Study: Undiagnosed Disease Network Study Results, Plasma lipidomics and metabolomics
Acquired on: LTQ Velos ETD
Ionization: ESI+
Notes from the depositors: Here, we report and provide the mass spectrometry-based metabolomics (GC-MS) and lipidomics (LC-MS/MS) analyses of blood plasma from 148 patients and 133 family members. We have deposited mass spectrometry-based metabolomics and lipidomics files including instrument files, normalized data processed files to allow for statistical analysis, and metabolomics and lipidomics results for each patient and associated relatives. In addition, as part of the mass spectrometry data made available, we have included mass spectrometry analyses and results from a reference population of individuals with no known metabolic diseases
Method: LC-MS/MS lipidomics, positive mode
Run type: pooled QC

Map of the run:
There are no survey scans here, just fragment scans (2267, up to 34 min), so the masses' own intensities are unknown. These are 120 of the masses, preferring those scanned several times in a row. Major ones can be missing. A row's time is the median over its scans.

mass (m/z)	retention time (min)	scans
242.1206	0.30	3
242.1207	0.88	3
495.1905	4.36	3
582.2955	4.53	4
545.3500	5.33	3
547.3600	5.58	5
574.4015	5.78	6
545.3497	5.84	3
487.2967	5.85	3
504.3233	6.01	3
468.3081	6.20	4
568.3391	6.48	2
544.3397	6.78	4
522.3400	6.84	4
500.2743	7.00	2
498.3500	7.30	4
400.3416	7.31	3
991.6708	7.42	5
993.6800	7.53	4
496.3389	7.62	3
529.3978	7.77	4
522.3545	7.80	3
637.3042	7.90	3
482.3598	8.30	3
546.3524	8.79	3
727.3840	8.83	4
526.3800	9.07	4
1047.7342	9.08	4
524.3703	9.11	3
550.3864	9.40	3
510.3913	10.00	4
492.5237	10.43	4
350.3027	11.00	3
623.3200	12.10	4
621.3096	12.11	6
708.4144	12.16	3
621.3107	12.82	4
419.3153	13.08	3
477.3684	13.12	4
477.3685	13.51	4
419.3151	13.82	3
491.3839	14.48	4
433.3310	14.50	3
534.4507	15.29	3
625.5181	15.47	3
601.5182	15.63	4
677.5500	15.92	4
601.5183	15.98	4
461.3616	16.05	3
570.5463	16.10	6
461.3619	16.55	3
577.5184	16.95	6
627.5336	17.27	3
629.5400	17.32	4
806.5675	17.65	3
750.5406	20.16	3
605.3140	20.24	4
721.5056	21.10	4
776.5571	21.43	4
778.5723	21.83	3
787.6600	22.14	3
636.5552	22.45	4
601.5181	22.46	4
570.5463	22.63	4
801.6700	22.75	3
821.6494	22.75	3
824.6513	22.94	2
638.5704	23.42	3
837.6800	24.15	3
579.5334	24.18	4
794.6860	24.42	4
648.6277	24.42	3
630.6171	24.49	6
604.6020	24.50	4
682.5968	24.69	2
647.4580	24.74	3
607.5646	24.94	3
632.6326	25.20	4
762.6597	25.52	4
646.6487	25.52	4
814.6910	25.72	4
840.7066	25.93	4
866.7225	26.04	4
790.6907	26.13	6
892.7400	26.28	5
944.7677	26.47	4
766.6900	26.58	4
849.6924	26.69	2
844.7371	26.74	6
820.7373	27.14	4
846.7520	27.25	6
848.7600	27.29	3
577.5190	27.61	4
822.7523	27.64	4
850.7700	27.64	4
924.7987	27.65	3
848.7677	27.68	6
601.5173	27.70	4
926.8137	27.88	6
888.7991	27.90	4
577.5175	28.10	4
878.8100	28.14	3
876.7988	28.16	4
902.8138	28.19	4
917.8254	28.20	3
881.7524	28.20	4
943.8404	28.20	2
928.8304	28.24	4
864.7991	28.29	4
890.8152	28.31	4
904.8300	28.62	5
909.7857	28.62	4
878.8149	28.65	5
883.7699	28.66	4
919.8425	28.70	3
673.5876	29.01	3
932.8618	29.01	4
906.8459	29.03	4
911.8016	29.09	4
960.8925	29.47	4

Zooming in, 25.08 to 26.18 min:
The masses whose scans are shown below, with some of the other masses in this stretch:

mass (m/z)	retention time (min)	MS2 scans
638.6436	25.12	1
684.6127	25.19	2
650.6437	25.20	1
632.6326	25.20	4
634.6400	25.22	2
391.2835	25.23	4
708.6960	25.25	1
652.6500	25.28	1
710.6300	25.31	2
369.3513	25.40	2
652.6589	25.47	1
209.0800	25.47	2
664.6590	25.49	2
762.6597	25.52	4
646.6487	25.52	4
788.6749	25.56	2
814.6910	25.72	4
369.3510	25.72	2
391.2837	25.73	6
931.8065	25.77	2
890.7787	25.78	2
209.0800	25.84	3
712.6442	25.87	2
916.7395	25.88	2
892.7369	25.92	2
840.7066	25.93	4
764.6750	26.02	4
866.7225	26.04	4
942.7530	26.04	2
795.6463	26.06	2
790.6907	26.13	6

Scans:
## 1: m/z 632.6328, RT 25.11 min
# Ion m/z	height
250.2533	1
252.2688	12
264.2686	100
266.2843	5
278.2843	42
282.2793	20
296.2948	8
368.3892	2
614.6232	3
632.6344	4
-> Fragments are those of a ceramide. Mass fits Cer 42:1;O2, C42H83NO3, as [M+H-H2O]+. Only the total of carbons and double bonds is known.

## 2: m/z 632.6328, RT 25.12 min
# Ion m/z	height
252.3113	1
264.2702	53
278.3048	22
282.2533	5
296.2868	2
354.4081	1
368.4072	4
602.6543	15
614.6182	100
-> Cer 18:1;O2/24:0, C42H83NO3, [M+H-H2O]+; ceramide by its class-specific fragments. Double-bond positions are not determined.

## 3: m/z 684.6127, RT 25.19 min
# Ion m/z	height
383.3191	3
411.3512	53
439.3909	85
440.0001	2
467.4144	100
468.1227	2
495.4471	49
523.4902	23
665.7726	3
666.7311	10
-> The ion is C41H82NO6+. A better scan would help confirm this.

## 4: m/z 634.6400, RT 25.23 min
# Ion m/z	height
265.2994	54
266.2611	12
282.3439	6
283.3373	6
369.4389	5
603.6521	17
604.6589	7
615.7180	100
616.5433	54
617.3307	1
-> The ion is C42H82NO2+. The selected precursor is its M+2 isotope peak.

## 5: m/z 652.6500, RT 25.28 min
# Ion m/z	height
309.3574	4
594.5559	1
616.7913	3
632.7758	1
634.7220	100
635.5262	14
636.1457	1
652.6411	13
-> The ion is C42H84NO3+. The selected precursor is its M+2 isotope peak.

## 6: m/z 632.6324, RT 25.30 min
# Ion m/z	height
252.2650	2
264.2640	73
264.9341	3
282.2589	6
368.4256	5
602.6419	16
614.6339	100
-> Ion formula probably C42H82NO2+. A better scan would help confirm this. Some main peaks are unassigned, so the spectrum may be mixed.

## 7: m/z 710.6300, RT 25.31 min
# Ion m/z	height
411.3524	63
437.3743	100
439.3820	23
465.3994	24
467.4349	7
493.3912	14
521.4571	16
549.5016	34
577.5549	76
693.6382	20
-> Fragment formulas: 577.5549 C38H73O3+, 521.4571 C33H61O4+. Ion formula probably C43H84NO6+.

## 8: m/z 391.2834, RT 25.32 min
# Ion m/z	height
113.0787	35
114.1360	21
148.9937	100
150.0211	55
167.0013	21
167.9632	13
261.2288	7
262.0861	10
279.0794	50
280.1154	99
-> The ion is C24H39O4+. A better scan would help confirm this. Some main peaks are unassigned, so the spectrum may be mixed.

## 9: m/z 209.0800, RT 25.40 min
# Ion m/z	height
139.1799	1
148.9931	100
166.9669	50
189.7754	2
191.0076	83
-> Ion formula probably C11H13O4+. A better scan would help confirm this. Some main peaks are unassigned, so the spectrum may be mixed.

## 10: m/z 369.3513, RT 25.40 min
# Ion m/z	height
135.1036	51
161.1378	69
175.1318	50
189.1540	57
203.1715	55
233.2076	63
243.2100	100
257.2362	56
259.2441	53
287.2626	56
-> Ion formula probably C27H45+. Some main peaks are unassigned, so the spectrum may be mixed.

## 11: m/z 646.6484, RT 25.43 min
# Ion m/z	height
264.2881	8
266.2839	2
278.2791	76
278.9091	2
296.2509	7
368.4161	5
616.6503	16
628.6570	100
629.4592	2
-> Ion formula probably C43H84NO2+. A better scan would help confirm this. Some main peaks are unassigned, so the spectrum may be mixed.

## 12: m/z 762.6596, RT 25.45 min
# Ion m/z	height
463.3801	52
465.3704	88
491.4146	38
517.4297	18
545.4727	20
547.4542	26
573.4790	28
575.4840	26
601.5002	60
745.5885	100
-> The ion is C47H88NO6+. Some main peaks are unassigned, so the spectrum may be mixed.

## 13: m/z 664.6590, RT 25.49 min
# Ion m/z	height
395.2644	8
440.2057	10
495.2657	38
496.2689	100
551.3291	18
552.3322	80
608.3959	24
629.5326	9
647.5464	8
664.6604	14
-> Ion formula probably C43H86NO3+. Some main peaks are unassigned, so the spectrum may be mixed.

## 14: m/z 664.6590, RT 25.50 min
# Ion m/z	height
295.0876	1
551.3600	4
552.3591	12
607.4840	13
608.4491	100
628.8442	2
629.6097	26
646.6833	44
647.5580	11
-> Ion formula probably C43H86NO3+. A better scan would help confirm this. Some main peaks are unassigned, so the spectrum may be mixed.

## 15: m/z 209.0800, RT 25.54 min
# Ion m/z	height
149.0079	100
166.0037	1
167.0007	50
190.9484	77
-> Ion formula probably C11H13O4+. A better scan would help confirm this. Some main peaks are unassigned, so the spectrum may be mixed.

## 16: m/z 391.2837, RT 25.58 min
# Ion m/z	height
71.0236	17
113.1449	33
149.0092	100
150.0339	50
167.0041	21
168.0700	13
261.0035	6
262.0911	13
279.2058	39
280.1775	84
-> The ion is C24H39O4+. A better scan would help confirm this. Some main peaks are unassigned, so the spectrum may be mixed.

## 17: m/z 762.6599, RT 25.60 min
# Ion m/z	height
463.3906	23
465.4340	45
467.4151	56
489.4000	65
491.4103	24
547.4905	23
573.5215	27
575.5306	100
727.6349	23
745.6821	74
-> Ion formula probably C47H88NO6+.

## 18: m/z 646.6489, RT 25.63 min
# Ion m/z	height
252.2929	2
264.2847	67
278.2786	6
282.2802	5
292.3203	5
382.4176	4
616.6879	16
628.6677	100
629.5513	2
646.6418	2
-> Ion formula probably C43H84NO2+. A better scan would help confirm this. Some main peaks are unassigned, so the spectrum may be mixed.

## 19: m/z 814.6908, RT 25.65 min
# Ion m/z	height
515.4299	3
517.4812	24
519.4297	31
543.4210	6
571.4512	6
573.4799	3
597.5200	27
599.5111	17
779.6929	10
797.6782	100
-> The ion is C51H92NO6+. Some main peaks are unassigned, so the spectrum may be mixed.

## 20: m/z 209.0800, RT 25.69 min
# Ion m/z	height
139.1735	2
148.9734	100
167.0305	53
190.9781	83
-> Ion formula probably C11H13O4+. A better scan would help confirm this. Some main peaks are unassigned, so the spectrum may be mixed.

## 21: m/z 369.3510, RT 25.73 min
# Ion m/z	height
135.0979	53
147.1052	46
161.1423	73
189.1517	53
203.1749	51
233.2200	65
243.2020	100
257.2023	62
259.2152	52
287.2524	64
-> The ion is C27H45+. A better scan would help confirm this. Some main peaks are unassigned, so the spectrum may be mixed.

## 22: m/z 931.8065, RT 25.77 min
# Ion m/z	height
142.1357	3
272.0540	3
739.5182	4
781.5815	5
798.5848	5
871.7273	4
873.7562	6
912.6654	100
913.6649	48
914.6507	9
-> Ion formula probably C57H107N2O7+. This ion alone may not settle the call.

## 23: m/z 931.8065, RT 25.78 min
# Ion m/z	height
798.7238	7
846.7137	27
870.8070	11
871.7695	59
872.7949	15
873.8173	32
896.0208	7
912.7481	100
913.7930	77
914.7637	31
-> Ion formula probably C57H107N2O7+. This ion alone may not settle the call.

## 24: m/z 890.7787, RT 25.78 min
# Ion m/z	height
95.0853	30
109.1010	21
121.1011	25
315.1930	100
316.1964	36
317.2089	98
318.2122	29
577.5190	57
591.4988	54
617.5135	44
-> Ion formula probably C55H104NO7+. Confidence 0.80.

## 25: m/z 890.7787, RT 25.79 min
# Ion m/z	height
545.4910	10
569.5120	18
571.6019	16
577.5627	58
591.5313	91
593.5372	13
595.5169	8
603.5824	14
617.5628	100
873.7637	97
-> Ion formula probably C55H104NO7+. A better scan would help confirm this.

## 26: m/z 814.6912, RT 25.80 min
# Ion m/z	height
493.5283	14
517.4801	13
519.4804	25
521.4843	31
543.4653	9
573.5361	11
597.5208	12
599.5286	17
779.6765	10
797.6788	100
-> Ion formula probably C51H92NO6+.

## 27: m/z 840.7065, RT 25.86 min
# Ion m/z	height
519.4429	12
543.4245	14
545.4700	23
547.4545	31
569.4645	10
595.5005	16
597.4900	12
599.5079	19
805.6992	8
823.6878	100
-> The ion is C53H94NO6+.

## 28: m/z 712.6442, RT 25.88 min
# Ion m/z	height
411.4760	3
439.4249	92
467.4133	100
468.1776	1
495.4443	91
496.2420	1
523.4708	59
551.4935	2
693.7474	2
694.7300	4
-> Ion formula probably C43H86NO6+. A better scan would help confirm this.

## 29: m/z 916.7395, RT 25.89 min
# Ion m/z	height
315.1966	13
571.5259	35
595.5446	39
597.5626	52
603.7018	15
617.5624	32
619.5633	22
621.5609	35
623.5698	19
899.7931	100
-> Ion formula probably C59H98NO6+. A better scan would help confirm this.

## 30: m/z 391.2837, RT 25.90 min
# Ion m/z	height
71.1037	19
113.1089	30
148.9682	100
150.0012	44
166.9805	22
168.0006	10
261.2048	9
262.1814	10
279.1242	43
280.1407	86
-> The ion is C24H39O4+. A better scan would help confirm this. Some main peaks are unassigned, so the spectrum may be mixed.

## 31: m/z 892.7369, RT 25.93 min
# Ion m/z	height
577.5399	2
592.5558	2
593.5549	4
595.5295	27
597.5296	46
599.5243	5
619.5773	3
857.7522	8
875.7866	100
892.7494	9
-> Ion formula probably C57H98NO6+. Some main peaks are unassigned, so the spectrum may be mixed.

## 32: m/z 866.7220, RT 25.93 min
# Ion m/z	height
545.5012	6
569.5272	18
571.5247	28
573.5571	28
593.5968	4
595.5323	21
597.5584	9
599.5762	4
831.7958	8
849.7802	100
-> Ion formula probably C55H96NO6+. Some main peaks are unassigned, so the spectrum may be mixed.

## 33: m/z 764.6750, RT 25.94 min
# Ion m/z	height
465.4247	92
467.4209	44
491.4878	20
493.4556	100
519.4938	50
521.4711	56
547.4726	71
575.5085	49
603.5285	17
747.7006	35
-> The ion is C47H90NO6+. Some main peaks are unassigned, so the spectrum may be mixed.

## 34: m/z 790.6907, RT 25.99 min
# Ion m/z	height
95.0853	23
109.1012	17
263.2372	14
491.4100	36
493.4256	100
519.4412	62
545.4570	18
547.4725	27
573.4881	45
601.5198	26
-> Lipid: TG 46:3 (C49H88O6, [M+NH4]+).

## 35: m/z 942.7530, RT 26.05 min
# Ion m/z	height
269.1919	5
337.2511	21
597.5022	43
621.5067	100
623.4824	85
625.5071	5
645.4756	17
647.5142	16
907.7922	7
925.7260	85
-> Fragment formulas: 925.7260 C61H97O6+, 623.4824 C44H63O2+, 621.5067 C38H69O6+. Ion formula probably C61H100NO6+.

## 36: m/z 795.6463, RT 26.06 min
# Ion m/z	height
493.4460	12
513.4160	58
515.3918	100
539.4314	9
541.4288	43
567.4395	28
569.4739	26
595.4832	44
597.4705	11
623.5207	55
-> Comes out with scan 34, and the two masses fit one molecule, C49H88O6, as [M+NH4]+ there and [M+Na]+ here. So this ion is probably C49H88NaO6+.

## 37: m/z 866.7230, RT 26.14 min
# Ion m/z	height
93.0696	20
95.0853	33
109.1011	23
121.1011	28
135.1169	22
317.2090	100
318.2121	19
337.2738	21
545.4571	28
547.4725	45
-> Assigned ions: 547.4725 C35H63O4+, 95.0853 C7H11+. The ion is C55H96NO6+. Confidence 1.00.

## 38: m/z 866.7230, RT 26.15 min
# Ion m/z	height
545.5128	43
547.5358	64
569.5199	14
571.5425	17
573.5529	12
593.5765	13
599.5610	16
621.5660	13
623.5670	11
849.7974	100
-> Ion formula probably C55H96NO6+.

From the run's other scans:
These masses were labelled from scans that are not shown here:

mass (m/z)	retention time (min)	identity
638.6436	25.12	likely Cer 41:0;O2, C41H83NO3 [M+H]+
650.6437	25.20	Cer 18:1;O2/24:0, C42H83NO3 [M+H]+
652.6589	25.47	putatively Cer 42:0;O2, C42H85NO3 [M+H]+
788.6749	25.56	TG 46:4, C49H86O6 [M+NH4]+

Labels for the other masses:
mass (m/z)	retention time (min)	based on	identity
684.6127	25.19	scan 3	probably C41H82NO6+
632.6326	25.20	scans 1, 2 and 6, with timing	probably [M+H-H2O]+ of the molecule that gives 650.6437 (Cer 18:1;O2/24:0)
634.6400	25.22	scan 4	perhaps an isotope peak of C42H82NO2+
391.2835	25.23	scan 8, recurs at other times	probably C24H39O4+ (the spectrum may be mixed) (perhaps background, or a peak's tail)
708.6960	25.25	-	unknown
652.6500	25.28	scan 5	perhaps an isotope peak of C42H84NO3+
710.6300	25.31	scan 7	tentatively C43H84NO6+
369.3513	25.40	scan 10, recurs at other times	tentatively C27H45+ (the spectrum may be mixed) (perhaps background, or a peak's tail)
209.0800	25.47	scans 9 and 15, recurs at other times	tentatively C11H13O4+ (the spectrum may be mixed) (perhaps background, or a peak's tail)
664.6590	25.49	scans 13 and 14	tentatively C43H86NO3+ (the spectrum may be mixed)
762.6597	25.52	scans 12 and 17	probably C47H88NO6+ (the spectrum may be mixed)
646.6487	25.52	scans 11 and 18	tentatively C43H84NO2+ (the spectrum may be mixed)
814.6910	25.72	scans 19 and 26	probably C51H92NO6+ (the spectrum may be mixed)
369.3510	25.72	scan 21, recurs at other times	probably C27H45+ (the spectrum may be mixed) (perhaps background, or a peak's tail)
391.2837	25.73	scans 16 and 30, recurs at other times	probably C24H39O4+ (the spectrum may be mixed) (perhaps background, or a peak's tail)
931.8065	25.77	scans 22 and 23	tentatively C57H107N2O7+
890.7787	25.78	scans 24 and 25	tentatively C55H104NO7+
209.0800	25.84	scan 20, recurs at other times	tentatively C11H13O4+ (the spectrum may be mixed) (perhaps background, or a peak's tail)
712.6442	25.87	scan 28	tentatively C43H86NO6+
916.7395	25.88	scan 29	tentatively C59H98NO6+
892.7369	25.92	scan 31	tentatively C57H98NO6+ (the spectrum may be mixed)
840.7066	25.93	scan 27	probably C53H94NO6+
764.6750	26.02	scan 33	probably C47H90NO6+ (the spectrum may be mixed)
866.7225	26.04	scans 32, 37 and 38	tentatively C55H96NO6+ (the spectrum may be mixed)
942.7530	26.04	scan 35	tentatively C61H100NO6+
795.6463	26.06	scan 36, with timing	probably [M+Na]+ of the molecule that gives 790.6907 (TG 46:3)
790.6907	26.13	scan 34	TG 46:3, C49H88O6 [M+NH4]+

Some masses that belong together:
- At 25.20 min, 2 masses probably come from one molecule, Cer 18:1;O2/24:0 (C42H83NO3): 650.6437 [M+H]+ and 632.6326 [M+H-H2O]+.
- At 26.13 min, 2 masses probably come from one molecule, TG 46:3 (C49H88O6): 790.6907 [M+NH4]+ and 795.6463 [M+Na]+.